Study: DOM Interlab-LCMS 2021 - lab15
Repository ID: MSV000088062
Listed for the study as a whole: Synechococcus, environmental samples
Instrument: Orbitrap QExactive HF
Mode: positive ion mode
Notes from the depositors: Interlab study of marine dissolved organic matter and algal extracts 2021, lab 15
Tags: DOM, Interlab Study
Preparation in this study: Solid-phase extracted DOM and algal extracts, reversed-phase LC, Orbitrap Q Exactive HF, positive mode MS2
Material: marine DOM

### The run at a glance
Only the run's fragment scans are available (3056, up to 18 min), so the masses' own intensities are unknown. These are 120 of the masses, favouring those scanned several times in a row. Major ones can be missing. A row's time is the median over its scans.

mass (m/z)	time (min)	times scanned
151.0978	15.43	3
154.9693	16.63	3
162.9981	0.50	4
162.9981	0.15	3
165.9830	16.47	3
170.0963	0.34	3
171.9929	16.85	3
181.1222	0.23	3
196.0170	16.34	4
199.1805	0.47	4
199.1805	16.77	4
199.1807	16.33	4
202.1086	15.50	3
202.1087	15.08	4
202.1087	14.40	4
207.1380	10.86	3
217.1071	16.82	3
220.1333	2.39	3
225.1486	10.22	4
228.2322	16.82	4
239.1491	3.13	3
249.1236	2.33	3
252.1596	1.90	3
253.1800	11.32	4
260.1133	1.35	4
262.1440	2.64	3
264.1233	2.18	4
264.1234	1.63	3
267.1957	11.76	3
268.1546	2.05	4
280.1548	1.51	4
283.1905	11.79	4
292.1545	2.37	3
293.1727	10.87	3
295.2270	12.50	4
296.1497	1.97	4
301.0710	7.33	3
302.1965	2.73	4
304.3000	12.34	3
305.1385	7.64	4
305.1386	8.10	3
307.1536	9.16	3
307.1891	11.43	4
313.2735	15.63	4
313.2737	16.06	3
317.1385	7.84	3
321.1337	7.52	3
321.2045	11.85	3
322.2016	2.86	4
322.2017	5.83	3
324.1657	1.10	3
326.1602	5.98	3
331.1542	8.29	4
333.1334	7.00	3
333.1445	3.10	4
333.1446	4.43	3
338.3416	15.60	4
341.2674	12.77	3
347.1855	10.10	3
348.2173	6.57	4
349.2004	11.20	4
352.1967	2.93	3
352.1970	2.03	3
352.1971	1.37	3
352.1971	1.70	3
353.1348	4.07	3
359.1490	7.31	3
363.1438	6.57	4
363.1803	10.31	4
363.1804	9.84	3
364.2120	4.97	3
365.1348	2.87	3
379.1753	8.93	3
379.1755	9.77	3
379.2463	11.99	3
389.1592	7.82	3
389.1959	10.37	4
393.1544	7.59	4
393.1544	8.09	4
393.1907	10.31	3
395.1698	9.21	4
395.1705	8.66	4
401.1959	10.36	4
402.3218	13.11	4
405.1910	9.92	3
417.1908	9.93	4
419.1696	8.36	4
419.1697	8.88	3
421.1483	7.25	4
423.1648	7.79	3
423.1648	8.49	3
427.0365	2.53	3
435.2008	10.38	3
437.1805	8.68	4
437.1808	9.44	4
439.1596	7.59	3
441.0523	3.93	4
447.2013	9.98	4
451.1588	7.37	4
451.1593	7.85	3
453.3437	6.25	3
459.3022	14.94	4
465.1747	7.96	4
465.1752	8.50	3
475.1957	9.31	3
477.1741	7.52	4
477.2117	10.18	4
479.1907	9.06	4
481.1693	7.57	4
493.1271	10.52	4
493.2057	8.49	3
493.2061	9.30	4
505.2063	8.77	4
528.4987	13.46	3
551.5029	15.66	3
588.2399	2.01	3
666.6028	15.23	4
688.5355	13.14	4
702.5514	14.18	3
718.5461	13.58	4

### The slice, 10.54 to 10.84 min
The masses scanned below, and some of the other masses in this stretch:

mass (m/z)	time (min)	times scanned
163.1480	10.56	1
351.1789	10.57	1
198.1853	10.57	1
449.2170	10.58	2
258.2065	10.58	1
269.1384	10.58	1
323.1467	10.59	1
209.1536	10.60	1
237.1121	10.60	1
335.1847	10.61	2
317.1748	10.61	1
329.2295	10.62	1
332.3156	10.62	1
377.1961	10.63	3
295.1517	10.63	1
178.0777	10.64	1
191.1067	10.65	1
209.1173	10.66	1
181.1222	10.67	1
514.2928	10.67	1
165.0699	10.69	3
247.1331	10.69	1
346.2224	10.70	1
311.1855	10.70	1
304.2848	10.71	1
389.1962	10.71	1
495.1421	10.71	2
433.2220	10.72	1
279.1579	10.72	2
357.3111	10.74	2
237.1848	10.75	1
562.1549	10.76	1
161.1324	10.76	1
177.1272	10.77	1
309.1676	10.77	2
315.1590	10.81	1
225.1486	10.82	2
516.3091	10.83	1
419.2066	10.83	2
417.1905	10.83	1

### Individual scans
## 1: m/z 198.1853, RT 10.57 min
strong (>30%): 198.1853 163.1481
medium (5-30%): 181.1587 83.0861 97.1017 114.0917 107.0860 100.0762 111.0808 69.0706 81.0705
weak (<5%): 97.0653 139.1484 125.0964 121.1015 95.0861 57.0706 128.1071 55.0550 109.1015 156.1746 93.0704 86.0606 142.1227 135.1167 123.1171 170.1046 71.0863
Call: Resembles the [M+H-H2O]+ spectrum of 12-Hydroxy lauric acid (O=C(O)CCCCCCCCCCCO, m/z 199.1693); the precursor differs by +HN -O. Ion formula C12H24NO+. Most simply O replaced by NH (such as acid to amide), position undetermined.
Annotated peaks:
198.1853 C12H24NO+ precursor
181.1587 C12H21O+
163.1481 C12H19+
142.1227 C8H16NO+
139.1484 C10H19+
135.1167 C10H15+
128.1071 C7H14NO+
125.0964 C8H13O+
123.1171 C9H15+
121.1015 C9H13+
114.0917 C6H12NO+
111.0808 C7H11O+
109.1015 C8H13+
107.0860 C8H11+
100.0762 C5H10NO+
97.1017 C7H13+
97.0653 C6H9O+
95.0861 C7H11+
93.0704 C7H9+
83.0861 C6H11+
81.0705 C6H9+
71.0863 C5H11+
69.0706 C5H9+
57.0706 C4H9+
55.0550 C4H7+

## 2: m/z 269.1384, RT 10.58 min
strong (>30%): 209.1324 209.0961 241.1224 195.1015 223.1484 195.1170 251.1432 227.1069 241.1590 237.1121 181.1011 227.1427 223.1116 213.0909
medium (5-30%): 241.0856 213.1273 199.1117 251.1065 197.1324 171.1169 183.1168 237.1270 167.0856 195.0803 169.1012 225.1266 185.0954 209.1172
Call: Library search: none. No formula scored well. Neutral losses: CH4O to 237.1121, C2H4O2 to 209.1172.

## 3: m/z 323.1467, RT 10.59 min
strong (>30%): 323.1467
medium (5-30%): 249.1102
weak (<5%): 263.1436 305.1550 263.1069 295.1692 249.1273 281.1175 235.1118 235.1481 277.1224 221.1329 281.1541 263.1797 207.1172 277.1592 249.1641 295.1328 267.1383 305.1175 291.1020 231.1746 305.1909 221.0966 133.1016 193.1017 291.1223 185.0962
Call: Reads as metal adduct ion. Confidence 0.55.

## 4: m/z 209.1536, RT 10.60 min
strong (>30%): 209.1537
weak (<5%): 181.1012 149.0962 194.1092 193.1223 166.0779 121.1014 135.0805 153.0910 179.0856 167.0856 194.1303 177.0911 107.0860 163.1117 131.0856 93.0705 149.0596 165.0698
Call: Tentative composition C13H21O2+. Confidence 0.62.
Annotated peaks:
209.1537 C13H21O2+ precursor
194.1303 C12H18O2+•
193.1223 C12H17O2+
163.1117 C11H15O+
153.0910 C9H13O2+
149.0962 C10H13O+
135.0805 C9H11O+
131.0856 C10H11+
121.1014 C9H13+
107.0860 C8H11+
93.0705 C7H9+

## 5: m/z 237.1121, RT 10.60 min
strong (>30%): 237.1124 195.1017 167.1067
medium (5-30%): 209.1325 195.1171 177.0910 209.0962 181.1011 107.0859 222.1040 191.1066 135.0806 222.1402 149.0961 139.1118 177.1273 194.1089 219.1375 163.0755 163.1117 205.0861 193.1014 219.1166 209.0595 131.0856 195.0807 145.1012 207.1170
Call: Ion formula C13H17O4+; adduct and structure open. Confidence 0.98.
Annotated peaks:
237.1124 C13H17O4+ precursor
205.0861 C12H13O3+
195.1017 C11H15O3+
191.1066 C12H15O2+
177.0910 C11H13O2+
167.1067 C10H15O2+
163.1117 C11H15O+
163.0755 C10H11O2+
149.0961 C10H13O+
145.1012 C11H13+
139.1118 C9H15O+
135.0806 C9H11O+
131.0856 C10H11+
107.0859 C8H11+

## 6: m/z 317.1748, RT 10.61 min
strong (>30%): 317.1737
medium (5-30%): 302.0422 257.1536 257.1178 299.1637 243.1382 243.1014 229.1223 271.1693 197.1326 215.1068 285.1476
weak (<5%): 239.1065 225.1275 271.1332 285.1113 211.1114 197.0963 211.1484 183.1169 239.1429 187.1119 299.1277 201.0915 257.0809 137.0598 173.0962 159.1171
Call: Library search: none. No formula scored well. Neutral losses: CH2O2 to 271.1693, C2H6O to 271.1332, C2H4O2 to 257.1536. Small ions: 159.1171 C12H15+.

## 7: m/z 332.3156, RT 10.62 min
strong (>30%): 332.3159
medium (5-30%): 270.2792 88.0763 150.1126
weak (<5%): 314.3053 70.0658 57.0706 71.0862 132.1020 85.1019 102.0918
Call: Ion formula C19H42NO3+; adduct and structure open. Confidence 0.99.
Annotated peaks:
332.3159 C19H42NO3+ precursor
314.3053 C19H40NO2+
270.2792 C17H36NO+
150.1126 C6H16NO3+
132.1020 C6H14NO2+
88.0763 C4H10NO+
85.1019 C6H13+
71.0862 C5H11+
70.0658 C4H8N+
57.0706 C4H9+

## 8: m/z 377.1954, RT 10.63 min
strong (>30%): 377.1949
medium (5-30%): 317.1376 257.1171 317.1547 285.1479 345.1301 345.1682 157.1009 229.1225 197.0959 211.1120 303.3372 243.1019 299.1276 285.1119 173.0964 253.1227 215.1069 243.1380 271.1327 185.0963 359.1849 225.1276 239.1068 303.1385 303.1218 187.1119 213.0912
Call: C21H29O6+; most likely C21H28O6 as [M+H]+. No structure assigned. Confidence 0.81.
Annotated peaks:
377.1949 C21H29O6+ precursor
257.1171 C16H17O3+
243.1380 C16H19O2+
243.1019 C15H15O3+
229.1225 C15H17O2+
225.1276 C16H17O+
215.1069 C14H15O2+
213.0912 C14H13O2+
211.1120 C15H15O+
197.0959 C14H13O+
187.1119 C13H15O+
185.0963 C13H13O+
173.0964 C12H13O+
157.1009 C12H13+

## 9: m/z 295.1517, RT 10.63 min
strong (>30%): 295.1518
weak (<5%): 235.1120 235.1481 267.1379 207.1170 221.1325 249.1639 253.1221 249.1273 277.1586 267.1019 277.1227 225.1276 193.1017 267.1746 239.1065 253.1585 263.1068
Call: Reads as calcium adduct ion (CaC14H27N2S+). Confidence 0.55.

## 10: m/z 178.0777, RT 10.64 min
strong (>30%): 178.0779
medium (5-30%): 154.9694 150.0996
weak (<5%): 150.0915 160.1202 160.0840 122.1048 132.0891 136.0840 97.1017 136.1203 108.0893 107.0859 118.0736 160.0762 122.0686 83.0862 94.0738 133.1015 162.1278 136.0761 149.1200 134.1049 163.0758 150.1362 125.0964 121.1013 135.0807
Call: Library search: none. No formula scored well.

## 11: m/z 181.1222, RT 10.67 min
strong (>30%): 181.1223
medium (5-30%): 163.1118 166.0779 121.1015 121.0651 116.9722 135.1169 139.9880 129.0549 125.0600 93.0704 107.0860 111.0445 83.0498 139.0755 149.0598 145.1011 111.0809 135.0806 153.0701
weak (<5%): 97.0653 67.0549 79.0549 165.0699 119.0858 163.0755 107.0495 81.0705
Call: Ion formula C11H17O2+; adduct and structure open. Confidence 1.00.
Annotated peaks:
181.1223 C11H17O2+ precursor
163.1118 C11H15O+
145.1011 C11H13+
139.0755 C8H11O2+
135.1169 C10H15+
135.0806 C9H11O+
125.0600 C7H9O2+
121.1015 C9H13+
121.0651 C8H9O+
119.0858 C9H11+
111.0809 C7H11O+
111.0445 C6H7O2+
107.0860 C8H11+
107.0495 C7H7O+
97.0653 C6H9O+
93.0704 C7H9+
83.0498 C5H7O+
81.0705 C6H9+
79.0549 C6H7+
67.0549 C5H7+

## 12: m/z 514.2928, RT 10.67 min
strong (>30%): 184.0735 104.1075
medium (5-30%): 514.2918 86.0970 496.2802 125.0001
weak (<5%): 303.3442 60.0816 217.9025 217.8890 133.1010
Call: Lipid: LPC 18:5 (C26H44NO7P, [M+H]+). Double-bond position and branching are not determined.
Annotated peaks:
514.2918 C26H45NO7P+ precursor
184.0735 C5H15NO4P+
125.0001 C2H6O4P+
104.1075 C5H14NO+
86.0970 C5H12N+

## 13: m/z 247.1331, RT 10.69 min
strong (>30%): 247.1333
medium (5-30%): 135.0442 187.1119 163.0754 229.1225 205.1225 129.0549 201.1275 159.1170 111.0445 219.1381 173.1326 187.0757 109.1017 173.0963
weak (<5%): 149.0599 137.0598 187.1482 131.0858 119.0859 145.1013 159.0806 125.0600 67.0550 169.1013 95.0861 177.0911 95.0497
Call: Ion formula C15H19O3+; adduct and structure open. Confidence 1.00.
Annotated peaks:
247.1333 C15H19O3+ precursor
229.1225 C15H17O2+
219.1381 C14H19O2+
205.1225 C13H17O2+
201.1275 C14H17O+
187.1119 C13H15O+
187.0757 C12H11O2+
177.0911 C11H13O2+
173.1326 C13H17+
173.0963 C12H13O+
169.1013 C13H13+
163.0754 C10H11O2+
159.1170 C12H15+
159.0806 C11H11O+
149.0599 C9H9O2+
145.1013 C11H13+
137.0598 C8H9O2+
135.0442 C8H7O2+
131.0858 C10H11+
129.0549 C6H9O3+
125.0600 C7H9O2+
119.0859 C9H11+
111.0445 C6H7O2+
109.1017 C8H13+
95.0861 C7H11+
95.0497 C6H7O+
67.0550 C5H7+

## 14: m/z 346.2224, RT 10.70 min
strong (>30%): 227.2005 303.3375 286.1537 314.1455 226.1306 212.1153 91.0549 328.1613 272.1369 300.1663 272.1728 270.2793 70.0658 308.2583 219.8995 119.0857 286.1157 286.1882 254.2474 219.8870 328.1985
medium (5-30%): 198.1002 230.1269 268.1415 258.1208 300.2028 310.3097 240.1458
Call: Tentative composition C17H32NO6+. This spectrum alone may not be enough to confirm it.

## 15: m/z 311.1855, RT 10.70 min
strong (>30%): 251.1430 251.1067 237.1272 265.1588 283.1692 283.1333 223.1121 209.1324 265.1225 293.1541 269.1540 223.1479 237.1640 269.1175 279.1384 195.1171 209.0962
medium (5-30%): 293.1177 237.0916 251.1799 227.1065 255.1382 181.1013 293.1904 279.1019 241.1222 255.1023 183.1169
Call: Tentative composition C17H27O5+. This spectrum alone may not be enough to confirm it.

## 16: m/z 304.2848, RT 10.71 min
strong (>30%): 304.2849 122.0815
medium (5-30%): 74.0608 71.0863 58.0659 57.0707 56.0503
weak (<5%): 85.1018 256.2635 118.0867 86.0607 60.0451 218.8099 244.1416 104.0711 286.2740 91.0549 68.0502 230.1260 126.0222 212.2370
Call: Ion formula C17H38NO3+; adduct and structure open. Confidence 0.96.
Annotated peaks:
304.2849 C17H38NO3+ precursor
256.2635 C16H34NO+
122.0815 C4H12NO3+
118.0867 C5H12NO2+
86.0607 C4H8NO+
85.1018 C6H13+
74.0608 C3H8NO+
71.0863 C5H11+
60.0451 C2H6NO+
58.0659 C3H8N+
57.0707 C4H9+
56.0503 C3H6N+

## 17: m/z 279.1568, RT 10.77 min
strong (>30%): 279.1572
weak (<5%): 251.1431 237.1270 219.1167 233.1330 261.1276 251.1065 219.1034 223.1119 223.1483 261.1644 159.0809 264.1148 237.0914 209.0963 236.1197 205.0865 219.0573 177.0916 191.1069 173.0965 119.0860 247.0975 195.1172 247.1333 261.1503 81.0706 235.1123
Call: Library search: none. No formula scored well. Small ions: 81.0706 C6H9+.

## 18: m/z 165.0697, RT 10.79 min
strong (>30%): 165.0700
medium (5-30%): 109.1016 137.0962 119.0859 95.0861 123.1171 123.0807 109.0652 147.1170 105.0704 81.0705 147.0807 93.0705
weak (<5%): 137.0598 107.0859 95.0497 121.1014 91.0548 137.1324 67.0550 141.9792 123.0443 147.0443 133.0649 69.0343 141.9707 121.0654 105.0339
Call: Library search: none. No formula scored well. Small ions: 91.0548 C7H7+.

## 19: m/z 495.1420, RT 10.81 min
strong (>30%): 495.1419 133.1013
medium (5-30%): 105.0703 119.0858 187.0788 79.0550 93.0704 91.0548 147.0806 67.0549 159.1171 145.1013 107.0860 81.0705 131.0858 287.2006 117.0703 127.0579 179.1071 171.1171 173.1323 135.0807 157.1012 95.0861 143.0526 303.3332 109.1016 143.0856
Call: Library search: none. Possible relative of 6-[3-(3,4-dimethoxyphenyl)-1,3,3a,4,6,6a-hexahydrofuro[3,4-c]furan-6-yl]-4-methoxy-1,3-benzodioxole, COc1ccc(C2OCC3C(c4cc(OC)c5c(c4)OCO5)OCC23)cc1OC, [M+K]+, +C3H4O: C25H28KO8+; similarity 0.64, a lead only. No formula scored well. Small ions: 171.1171 C13H15+, 159.1171 C12H15+, 157.1012 C12H13+, 145.1013 C11H13+, 143.0856 C11H11+, 135.0807 C9H11O+, 133.1013 C10H13+, 131.0858 C10H11+, 119.0858 C9H11+, 117.0703 C9H9+, 109.1016 C8H13+, 107.0860 C8H11+, 105.0703 C8H9+, 95.0861 C7H11+, 93.0704 C7H9+, 91.0548 C7H7+, 81.0705 C6H9+, 79.0550 C6H7+, 67.0549 C5H7+.

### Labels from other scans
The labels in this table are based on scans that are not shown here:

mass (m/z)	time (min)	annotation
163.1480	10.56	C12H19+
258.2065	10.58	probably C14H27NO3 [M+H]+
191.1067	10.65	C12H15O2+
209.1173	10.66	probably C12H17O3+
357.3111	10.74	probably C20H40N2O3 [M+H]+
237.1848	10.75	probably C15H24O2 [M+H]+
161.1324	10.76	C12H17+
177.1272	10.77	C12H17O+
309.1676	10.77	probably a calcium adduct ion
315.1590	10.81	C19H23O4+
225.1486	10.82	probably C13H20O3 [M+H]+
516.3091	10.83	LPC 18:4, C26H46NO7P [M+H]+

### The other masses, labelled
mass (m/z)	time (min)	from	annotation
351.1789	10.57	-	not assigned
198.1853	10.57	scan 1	C12H24NO+
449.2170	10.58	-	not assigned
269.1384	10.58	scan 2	not assigned
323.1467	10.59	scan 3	probably a metal adduct ion
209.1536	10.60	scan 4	tentatively C13H21O2+
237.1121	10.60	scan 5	C13H17O4+
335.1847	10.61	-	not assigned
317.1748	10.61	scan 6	not assigned
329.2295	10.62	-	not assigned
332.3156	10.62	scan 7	C19H42NO3+
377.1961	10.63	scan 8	probably C21H28O6 [M+H]+
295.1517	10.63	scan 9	probably a calcium adduct ion
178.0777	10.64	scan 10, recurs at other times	not assigned (perhaps background, or a peak's tail)
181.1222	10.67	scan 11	C11H17O2+
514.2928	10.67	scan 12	LPC 18:5, C26H44NO7P [M+H]+
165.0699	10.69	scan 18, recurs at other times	not assigned (perhaps background, or a peak's tail)
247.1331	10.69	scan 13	C15H19O3+
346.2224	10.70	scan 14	tentatively C17H32NO6+
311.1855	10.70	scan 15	tentatively C17H27O5+
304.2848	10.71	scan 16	C17H38NO3+
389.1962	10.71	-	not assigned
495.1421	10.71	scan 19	not assigned
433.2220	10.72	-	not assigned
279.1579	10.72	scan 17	not assigned
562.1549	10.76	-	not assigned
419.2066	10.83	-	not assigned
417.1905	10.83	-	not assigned